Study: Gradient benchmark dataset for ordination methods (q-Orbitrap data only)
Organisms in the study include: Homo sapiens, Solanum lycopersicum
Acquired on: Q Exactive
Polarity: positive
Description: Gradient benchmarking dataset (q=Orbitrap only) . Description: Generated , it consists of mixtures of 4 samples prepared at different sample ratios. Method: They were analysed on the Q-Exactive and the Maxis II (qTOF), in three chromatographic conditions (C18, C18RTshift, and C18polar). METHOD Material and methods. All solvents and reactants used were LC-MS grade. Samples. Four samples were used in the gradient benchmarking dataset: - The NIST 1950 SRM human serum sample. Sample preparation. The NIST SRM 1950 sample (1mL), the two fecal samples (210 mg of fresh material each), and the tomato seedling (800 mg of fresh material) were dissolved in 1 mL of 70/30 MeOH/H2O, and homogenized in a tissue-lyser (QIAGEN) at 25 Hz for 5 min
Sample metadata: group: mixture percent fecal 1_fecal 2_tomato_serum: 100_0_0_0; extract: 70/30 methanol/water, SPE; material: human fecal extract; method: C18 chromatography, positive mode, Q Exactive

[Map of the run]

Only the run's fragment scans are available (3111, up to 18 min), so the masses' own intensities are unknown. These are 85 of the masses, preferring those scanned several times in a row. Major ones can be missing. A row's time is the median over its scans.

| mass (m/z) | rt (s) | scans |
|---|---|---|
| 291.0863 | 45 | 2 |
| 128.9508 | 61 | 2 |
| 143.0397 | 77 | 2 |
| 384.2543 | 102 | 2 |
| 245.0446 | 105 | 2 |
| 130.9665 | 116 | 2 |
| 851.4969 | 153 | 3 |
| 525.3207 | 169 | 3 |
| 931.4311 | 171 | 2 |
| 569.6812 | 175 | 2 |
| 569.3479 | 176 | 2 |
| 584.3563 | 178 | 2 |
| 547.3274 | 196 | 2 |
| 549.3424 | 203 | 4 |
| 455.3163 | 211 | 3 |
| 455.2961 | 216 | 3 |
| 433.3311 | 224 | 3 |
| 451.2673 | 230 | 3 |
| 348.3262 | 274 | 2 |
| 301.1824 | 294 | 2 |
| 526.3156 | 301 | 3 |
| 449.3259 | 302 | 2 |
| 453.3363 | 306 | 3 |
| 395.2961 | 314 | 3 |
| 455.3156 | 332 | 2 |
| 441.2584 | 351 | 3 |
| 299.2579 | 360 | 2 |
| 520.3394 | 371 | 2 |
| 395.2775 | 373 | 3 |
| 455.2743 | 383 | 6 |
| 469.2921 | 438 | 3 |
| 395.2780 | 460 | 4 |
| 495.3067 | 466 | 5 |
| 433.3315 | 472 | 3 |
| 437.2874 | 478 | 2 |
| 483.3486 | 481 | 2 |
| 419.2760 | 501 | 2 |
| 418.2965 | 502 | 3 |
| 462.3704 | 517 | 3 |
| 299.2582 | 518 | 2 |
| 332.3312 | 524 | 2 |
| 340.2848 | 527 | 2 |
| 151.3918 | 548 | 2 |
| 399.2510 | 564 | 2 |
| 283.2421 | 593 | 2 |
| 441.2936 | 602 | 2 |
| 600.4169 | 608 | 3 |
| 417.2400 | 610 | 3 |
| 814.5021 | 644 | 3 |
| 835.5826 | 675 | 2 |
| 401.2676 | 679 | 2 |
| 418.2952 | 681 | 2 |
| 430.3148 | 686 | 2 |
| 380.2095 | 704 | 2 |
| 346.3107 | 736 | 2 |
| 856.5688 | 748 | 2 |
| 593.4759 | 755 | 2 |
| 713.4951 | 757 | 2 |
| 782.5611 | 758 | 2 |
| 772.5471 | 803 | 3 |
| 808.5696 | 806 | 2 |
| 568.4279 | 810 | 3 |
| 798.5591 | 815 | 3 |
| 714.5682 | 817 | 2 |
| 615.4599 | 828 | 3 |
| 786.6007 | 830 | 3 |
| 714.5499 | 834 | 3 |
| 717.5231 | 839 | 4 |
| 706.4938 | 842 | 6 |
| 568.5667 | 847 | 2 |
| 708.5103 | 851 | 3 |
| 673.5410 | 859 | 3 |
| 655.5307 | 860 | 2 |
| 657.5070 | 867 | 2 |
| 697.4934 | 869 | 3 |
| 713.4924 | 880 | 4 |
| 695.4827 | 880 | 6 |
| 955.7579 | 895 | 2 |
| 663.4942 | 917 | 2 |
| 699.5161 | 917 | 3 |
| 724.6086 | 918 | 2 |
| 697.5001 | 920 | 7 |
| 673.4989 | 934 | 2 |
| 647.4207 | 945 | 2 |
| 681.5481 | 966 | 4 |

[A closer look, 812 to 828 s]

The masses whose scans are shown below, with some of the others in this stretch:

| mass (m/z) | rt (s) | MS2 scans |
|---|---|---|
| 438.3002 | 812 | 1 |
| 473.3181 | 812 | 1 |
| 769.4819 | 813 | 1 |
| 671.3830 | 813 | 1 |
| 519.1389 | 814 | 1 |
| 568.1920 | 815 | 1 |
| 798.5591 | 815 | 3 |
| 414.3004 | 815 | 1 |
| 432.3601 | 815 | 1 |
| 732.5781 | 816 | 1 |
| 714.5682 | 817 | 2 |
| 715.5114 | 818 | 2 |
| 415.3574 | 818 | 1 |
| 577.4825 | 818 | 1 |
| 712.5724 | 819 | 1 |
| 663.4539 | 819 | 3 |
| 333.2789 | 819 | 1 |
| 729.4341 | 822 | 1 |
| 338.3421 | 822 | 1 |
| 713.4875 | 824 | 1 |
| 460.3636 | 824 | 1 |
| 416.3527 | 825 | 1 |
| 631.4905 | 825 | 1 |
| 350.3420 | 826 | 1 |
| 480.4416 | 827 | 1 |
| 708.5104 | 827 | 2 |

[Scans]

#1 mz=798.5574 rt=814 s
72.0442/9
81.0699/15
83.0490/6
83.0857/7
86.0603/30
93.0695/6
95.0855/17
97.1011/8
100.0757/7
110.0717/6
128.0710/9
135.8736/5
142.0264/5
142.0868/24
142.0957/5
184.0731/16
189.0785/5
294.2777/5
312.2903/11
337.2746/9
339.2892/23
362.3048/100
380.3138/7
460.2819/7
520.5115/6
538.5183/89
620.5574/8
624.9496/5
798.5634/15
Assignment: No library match. No confident formula. Low-mass fragments fit 128.0710 C6H10NO2+, 110.0717 C5H8N3+, 100.0757 C5H10NO+, 97.1011 C7H13+, 95.0855 C7H11+, 93.0695 C7H9+, 86.0603 C4H8NO+, 83.0857 C6H11+, 83.0490 C5H7O+, 81.0699 C6H9+, 72.0442 C3H6NO+.

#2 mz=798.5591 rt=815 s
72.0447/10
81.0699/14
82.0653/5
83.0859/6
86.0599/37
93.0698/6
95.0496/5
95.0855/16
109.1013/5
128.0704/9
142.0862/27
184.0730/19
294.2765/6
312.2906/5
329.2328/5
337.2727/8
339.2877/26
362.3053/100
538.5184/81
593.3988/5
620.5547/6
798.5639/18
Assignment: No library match. No confident formula. Low-mass fragments fit 142.0862 C7H12NO2+, 128.0704 C6H10NO2+, 95.0855 C7H11+, 93.0698 C7H9+, 86.0599 C4H8NO+, 83.0859 C6H11+, 81.0699 C6H9+, 72.0447 C3H6NO+.

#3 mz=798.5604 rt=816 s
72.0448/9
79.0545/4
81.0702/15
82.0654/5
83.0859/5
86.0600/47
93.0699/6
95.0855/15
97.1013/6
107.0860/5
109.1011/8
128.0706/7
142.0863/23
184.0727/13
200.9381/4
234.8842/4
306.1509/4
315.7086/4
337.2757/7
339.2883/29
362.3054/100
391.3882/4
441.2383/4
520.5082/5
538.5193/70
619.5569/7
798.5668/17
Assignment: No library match. No confident formula. Low-mass fragments fit 142.0863 C7H12NO2+, 128.0706 C6H10NO2+, 109.1011 C8H13+, 97.1013 C7H13+, 95.0855 C7H11+, 93.0699 C7H9+, 86.0600 C4H8NO+, 83.0859 C6H11+, 82.0654 C5H8N+, 81.0702 C6H9+, 72.0448 C3H6NO+.

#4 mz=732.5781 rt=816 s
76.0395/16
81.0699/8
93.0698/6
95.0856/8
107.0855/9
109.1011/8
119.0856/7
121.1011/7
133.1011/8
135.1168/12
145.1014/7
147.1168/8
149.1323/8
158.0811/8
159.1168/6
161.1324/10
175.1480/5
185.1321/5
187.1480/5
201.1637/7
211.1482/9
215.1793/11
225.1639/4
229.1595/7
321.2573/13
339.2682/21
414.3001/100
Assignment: Ion C44H78NO7+, likely [M+H]+ of C44H77NO7; structure open.
Candidates for C44H77NO7 [M+H]+, with the chance of each: CCCCCCC(O)CCCCCCCCCCC(=O)OC1CCC2(C)C(CCC3C2CC(O)C2(C)C(C(C)CCC(=O)NCC(=O)O)CCC32)C1 (in silico), p=22%; other, p=78%
Peak formulas, by exact mass: 76.0395 C2H6NO2+; 81.0699 C6H9+; 93.0698 C7H9+; 95.0856 C7H11+; 107.0855 C8H11+; 109.1011 C8H13+; 119.0856 C9H11+; 145.1014 C11H13+; 147.1168 C11H15+; 149.1323 C11H17+; 158.0811 C7H12NO3+; 159.1168 C12H15+; 161.1324 C12H17+; 175.1480 C13H19+; 185.1321 C14H17+; 187.1480 C14H19+; 201.1637 C15H21+; 211.1482 C16H19+; 215.1793 C16H23+; 225.1639 C17H21+; 229.1595 C16H21O+; 321.2573 C24H33+; 339.2682 C24H35O+; 414.3001 C26H40NO3+

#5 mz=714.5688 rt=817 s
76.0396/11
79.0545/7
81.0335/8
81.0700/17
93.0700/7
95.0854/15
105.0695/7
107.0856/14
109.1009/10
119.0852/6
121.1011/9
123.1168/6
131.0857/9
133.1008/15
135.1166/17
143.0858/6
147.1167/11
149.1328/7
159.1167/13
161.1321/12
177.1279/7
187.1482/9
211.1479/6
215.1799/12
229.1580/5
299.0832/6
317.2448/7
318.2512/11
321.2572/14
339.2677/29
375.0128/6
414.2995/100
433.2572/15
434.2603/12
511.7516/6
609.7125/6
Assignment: Appears at about the same time as scan 4, and together they fit one molecule, C44H77NO7, as [M+H]+ there and [M+H-H2O]+ here. That would make the ion C44H76NO6+.
Candidates for C44H75NO6 [M+H]+, with the chance of each: CCCCCCCCC=CCCCCCCCC(=O)OC1CCC2(C)C(CCC3C2CC(O)C2(C)C(C(C)CCC(=O)NCC(=O)O)CCC32)C1 (in silico), p=12%; CCCCCCCCC=CCCCCCCCC(=O)OC1CC2CC(O)CCC2(C)C2CCC3(C)C(C(C)CCC(=O)NCC(=O)O)CCC3C12 (in silico), p=4%; other, p=84%
Peak formulas, by exact mass: 76.0396 C2H6NO2+; 79.0545 C6H7+; 81.0335 C5H5O+; 81.0700 C6H9+; 93.0700 C7H9+; 95.0854 C7H11+; 105.0695 C8H9+; 107.0856 C8H11+; 109.1009 C8H13+; 119.0852 C9H11+; 131.0857 C10H11+; 143.0858 C11H11+; 147.1167 C11H15+; 149.1328 C11H17+; 159.1167 C12H15+; 161.1321 C12H17+; 177.1279 C12H17O+; 187.1482 C14H19+; 211.1479 C16H19+; 215.1799 C16H23+; 229.1580 C16H21O+; 321.2572 C24H33+; 339.2677 C24H35O+; 414.2995 C26H40NO3+; 433.2572 C25H37O6+

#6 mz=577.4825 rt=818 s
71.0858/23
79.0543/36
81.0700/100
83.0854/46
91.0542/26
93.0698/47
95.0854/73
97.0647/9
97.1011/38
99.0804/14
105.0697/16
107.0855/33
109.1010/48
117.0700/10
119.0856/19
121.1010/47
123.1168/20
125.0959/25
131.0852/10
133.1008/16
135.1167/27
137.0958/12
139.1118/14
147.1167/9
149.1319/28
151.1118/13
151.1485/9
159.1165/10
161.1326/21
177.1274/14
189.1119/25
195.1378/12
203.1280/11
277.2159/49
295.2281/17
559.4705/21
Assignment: Best ion formula, uncertain: C36H65O5+. This ion alone may not settle the call.
Peak formulas, by exact mass: 71.0858 C5H11+; 79.0543 C6H7+; 81.0700 C6H9+; 83.0854 C6H11+; 91.0542 C7H7+; 93.0698 C7H9+; 95.0854 C7H11+; 97.0647 C6H9O+; 97.1011 C7H13+; 99.0804 C6H11O+; 105.0697 C8H9+; 107.0855 C8H11+; 109.1010 C8H13+; 117.0700 C9H9+; 119.0856 C9H11+; 125.0959 C8H13O+; 131.0852 C10H11+; 137.0958 C9H13O+; 139.1118 C9H15O+; 147.1167 C11H15+; 149.1319 C11H17+; 151.1118 C10H15O+; 151.1485 C11H19+; 159.1165 C12H15+; 161.1326 C12H17+; 177.1274 C12H17O+; 189.1119 C9H17O4+; 195.1378 C12H19O2+; 203.1280 C10H19O4+; 277.2159 C18H29O2+; 559.4705 C36H63O4+ (loss of H2O)

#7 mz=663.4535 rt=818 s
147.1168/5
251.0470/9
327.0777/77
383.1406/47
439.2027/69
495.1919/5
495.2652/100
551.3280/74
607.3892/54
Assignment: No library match. Candidate ion formulas, none certain: C42H64O4P+ 0.57. The first would be C42H63O4P as [M+H]+. If C42H64O4P+: assigned ions: 607.3892 C38H56O4P+, 551.3280 C34H48O4P+, 495.2652 C30H40O4P+, 439.2027 C26H32O4P+, 383.1406 C22H24O4P+, 327.0777 C18H16O4P+, 251.0470 C12H12O4P+, 147.1168 C11H15+. Mass differences fit C4H8 to 607.3892.

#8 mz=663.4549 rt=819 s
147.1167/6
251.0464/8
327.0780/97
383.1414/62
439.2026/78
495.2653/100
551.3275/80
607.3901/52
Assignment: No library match. Candidate ion formulas, none certain: C42H64O4P+ 0.22. Low-mass fragments fit 147.1167 C11H15+.

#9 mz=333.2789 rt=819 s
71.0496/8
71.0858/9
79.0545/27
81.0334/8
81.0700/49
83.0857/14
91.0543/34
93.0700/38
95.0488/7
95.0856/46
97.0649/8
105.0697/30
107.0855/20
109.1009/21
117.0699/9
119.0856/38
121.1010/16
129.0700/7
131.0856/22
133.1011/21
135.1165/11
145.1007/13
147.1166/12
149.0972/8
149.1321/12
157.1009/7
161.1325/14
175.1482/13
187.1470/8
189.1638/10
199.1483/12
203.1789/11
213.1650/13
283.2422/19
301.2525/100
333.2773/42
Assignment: Ion C22H37O2+, likely [M+H]+ of C22H36O2; structure open.
Peak formulas, by exact mass: 71.0496 C4H7O+; 71.0858 C5H11+; 79.0545 C6H7+; 81.0334 C5H5O+; 81.0700 C6H9+; 83.0857 C6H11+; 91.0543 C7H7+; 93.0700 C7H9+; 95.0488 C6H7O+; 95.0856 C7H11+; 97.0649 C6H9O+; 105.0697 C8H9+; 107.0855 C8H11+; 109.1009 C8H13+; 117.0699 C9H9+; 119.0856 C9H11+; 129.0700 C10H9+; 131.0856 C10H11+; 145.1007 C11H13+ (loss of C11H24O2); 147.1166 C11H15+ (loss of C11H22O2); 149.1321 C11H17+ (loss of C11H20O2); 157.1009 C12H13+; 161.1325 C12H17+ (loss of C10H20O2); 175.1482 C13H19+ (loss of C9H18O2); 189.1638 C14H21+ (loss of C8H16O2); 203.1789 C15H23+ (loss of C7H14O2); 283.2422 C21H31+; 301.2525 C21H33O+ (loss of CH4O); 333.2773 C22H37O2+ precursor

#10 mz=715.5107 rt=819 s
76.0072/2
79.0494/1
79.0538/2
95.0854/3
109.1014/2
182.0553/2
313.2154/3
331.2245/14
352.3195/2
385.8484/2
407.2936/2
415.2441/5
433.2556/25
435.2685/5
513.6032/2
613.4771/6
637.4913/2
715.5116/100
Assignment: Best ion formula, uncertain: C41H72NaO8+. This ion alone may not settle the call.
Peak formulas, by exact mass: 79.0538 C6H7+; 95.0854 C7H11+; 109.1014 C8H13+; 313.2154 C21H29O2+; 331.2245 C19H32NaO3+; 415.2441 C23H36NaO5+; 433.2556 C23H38NaO6+; 715.5116 C41H72NaO8+ precursor

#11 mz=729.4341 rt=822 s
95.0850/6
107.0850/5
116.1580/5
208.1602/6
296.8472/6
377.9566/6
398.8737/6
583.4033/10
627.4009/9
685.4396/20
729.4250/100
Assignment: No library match. No confident formula. Low-mass fragments fit 107.0850 C8H11+, 95.0850 C7H11+.

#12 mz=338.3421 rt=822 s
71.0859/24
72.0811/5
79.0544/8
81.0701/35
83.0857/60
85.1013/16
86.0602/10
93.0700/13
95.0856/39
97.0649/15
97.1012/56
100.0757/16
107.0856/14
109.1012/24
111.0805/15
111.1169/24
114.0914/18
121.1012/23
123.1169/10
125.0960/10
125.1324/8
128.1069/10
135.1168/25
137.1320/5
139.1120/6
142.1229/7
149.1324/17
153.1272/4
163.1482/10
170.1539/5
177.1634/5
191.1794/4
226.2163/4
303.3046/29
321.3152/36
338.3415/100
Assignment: Ion C22H44NO+, likely [M+H]+ of C22H43NO; structure open. Class: Fatty Acyls.
Peak formulas, by exact mass: 71.0859 C5H11+; 72.0811 C4H10N+; 79.0544 C6H7+; 81.0701 C6H9+; 83.0857 C6H11+; 85.1013 C6H13+; 86.0602 C4H8NO+; 93.0700 C7H9+; 95.0856 C7H11+; 97.0649 C6H9O+; 97.1012 C7H13+; 100.0757 C5H10NO+; 107.0856 C8H11+; 109.1012 C8H13+; 111.0805 C7H11O+; 111.1169 C8H15+; 114.0914 C6H12NO+; 125.0960 C8H13O+; 125.1324 C9H17+; 128.1069 C7H14NO+; 137.1320 C10H17+; 139.1120 C9H15O+ (loss of C13H29N); 142.1229 C8H16NO+ (loss of C14H28); 149.1324 C11H17+; 153.1272 C10H17O+ (loss of C12H27N); 163.1482 C12H19+; 170.1539 C10H20NO+ (loss of C12H24); 177.1634 C13H21+; 226.2163 C14H28NO+ (loss of C8H16); 303.3046 C22H39+ (loss of H2O + NH3); 321.3152 C22H41O+ (loss of NH3); 338.3415 C22H44NO+ precursor

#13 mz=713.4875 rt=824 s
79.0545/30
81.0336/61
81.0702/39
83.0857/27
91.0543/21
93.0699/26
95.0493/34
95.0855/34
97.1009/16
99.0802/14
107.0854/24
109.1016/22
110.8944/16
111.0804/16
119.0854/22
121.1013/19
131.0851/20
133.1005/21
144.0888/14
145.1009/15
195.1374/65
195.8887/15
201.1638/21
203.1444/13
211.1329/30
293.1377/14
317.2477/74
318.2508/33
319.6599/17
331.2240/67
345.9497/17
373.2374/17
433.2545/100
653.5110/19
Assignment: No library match. No confident formula. Low-mass fragments fit 145.1009 C11H13+, 131.0851 C10H11+, 119.0854 C9H11+, 111.0804 C7H11O+, 109.1016 C8H13+, 107.0854 C8H11+, 99.0802 C6H11O+, 97.1009 C7H13+, 95.0855 C7H11+, 95.0493 C6H7O+, 93.0699 C7H9+, 91.0543 C7H7+, 83.0857 C6H11+, 81.0702 C6H9+, 81.0336 C5H5O+, 79.0545 C6H7+. Commonly read as 91.0543 (benzyl or tropylium), though other structures fit.

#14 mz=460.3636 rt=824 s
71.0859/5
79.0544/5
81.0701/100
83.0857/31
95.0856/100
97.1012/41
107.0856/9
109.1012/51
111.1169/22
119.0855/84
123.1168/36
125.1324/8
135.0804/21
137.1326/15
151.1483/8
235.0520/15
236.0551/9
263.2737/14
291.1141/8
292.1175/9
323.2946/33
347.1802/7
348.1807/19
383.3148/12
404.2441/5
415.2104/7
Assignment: Ion C25H50NO6+, likely [M+NH4]+ of C25H46O6; structure open.
Peak formulas, by exact mass: 71.0859 C5H11+; 79.0544 C6H7+; 81.0701 C6H9+; 83.0857 C6H11+; 95.0856 C7H11+; 97.1012 C7H13+; 107.0856 C8H11+; 109.1012 C8H13+; 111.1169 C8H15+; 119.0855 C9H11+; 125.1324 C9H17+; 135.0804 C9H11O+; 137.1326 C10H17+; 151.1483 C11H19+; 263.2737 C19H35+ (loss of C6H15NO6); 323.2946 C21H39O2+ (loss of C4H11NO4); 383.3148 C23H43O4+ (loss of C2H7NO2)

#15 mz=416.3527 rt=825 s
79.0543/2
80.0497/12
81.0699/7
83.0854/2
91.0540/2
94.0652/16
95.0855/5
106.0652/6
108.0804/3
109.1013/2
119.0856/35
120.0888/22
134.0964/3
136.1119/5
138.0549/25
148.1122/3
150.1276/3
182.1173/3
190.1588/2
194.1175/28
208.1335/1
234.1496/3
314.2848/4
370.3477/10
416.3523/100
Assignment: The ion is C27H46NO2+.
Peak formulas, by exact mass: 79.0543 C6H7+; 80.0497 C5H6N+; 81.0699 C6H9+; 83.0854 C6H11+; 91.0540 C7H7+; 94.0652 C6H8N+; 95.0855 C7H11+; 106.0652 C7H8N+; 108.0804 C7H10N+; 109.1013 C8H13+; 119.0856 C9H11+; 134.0964 C9H12N+; 136.1119 C9H14N+; 138.0549 C7H8NO2+; 148.1122 C10H14N+; 150.1276 C10H16N+; 182.1173 C10H16NO2+; 190.1588 C13H20N+; 194.1175 C11H16NO2+; 208.1335 C12H18NO2+; 234.1496 C14H20NO2+ (loss of C13H26); 314.2848 C22H36N+ (loss of C5H10O2); 370.3477 C26H44N+ (loss of CH2O2); 416.3523 C27H46NO2+ precursor

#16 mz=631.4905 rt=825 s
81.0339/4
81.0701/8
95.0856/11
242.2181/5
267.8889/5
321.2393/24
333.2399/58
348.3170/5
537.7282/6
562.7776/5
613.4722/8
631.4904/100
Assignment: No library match. Candidate ion formulas, none certain: C37H68NaO6+ 0.18. Low-mass fragments fit 95.0856 C7H11+, 81.0701 C6H9+, 81.0339 C5H5O+.

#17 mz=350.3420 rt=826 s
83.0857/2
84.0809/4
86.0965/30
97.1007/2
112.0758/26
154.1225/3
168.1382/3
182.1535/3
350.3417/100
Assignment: Ion C23H44NO+, likely [M+H]+ of C23H43NO; structure open. Class: Piperidines.
Peak formulas, by exact mass: 83.0857 C6H11+; 84.0809 C5H10N+; 86.0965 C5H12N+; 97.1007 C7H13+; 112.0758 C6H10NO+; 154.1225 C9H16NO+ (loss of C14H28); 168.1382 C10H18NO+ (loss of C13H26); 182.1535 C11H20NO+ (loss of C12H24); 350.3417 C23H44NO+ precursor

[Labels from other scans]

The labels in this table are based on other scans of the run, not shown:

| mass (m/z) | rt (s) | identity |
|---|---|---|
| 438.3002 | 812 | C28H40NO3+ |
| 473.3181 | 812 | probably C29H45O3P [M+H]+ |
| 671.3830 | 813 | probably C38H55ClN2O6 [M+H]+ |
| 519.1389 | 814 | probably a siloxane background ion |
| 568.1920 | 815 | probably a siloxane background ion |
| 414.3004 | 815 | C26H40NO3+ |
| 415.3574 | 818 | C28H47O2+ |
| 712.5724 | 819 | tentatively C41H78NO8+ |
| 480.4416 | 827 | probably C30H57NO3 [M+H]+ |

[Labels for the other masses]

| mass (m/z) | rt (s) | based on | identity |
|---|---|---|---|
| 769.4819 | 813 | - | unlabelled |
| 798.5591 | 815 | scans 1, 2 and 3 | unlabelled |
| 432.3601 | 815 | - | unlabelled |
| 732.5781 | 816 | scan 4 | probably C44H77NO7 [M+H]+ |
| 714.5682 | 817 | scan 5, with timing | probably [M+H-H2O]+ of the molecule that gives 732.5781 (C44H77NO7) |
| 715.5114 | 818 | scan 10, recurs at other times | tentatively C41H72NaO8+ (perhaps background, or a peak's tail) |
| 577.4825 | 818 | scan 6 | tentatively C36H65O5+ |
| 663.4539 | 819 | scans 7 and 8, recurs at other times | unlabelled (perhaps background, or a peak's tail) |
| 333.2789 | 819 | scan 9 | probably C22H36O2 [M+H]+ |
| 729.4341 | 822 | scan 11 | unlabelled |
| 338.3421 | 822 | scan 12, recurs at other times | probably C22H43NO [M+H]+ (perhaps background, or a peak's tail) |
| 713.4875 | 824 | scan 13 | unlabelled |
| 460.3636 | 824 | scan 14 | probably C25H46O6 [M+NH4]+ |
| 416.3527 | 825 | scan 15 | C27H46NO2+ |
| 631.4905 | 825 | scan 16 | unlabelled |
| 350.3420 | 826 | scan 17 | probably C23H43NO [M+H]+ |
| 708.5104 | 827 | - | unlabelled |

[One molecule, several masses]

- At 816 s, 2 masses probably come from one molecule, C44H77NO7: 732.5781 [M+H]+ and 714.5682 [M+H-H2O]+.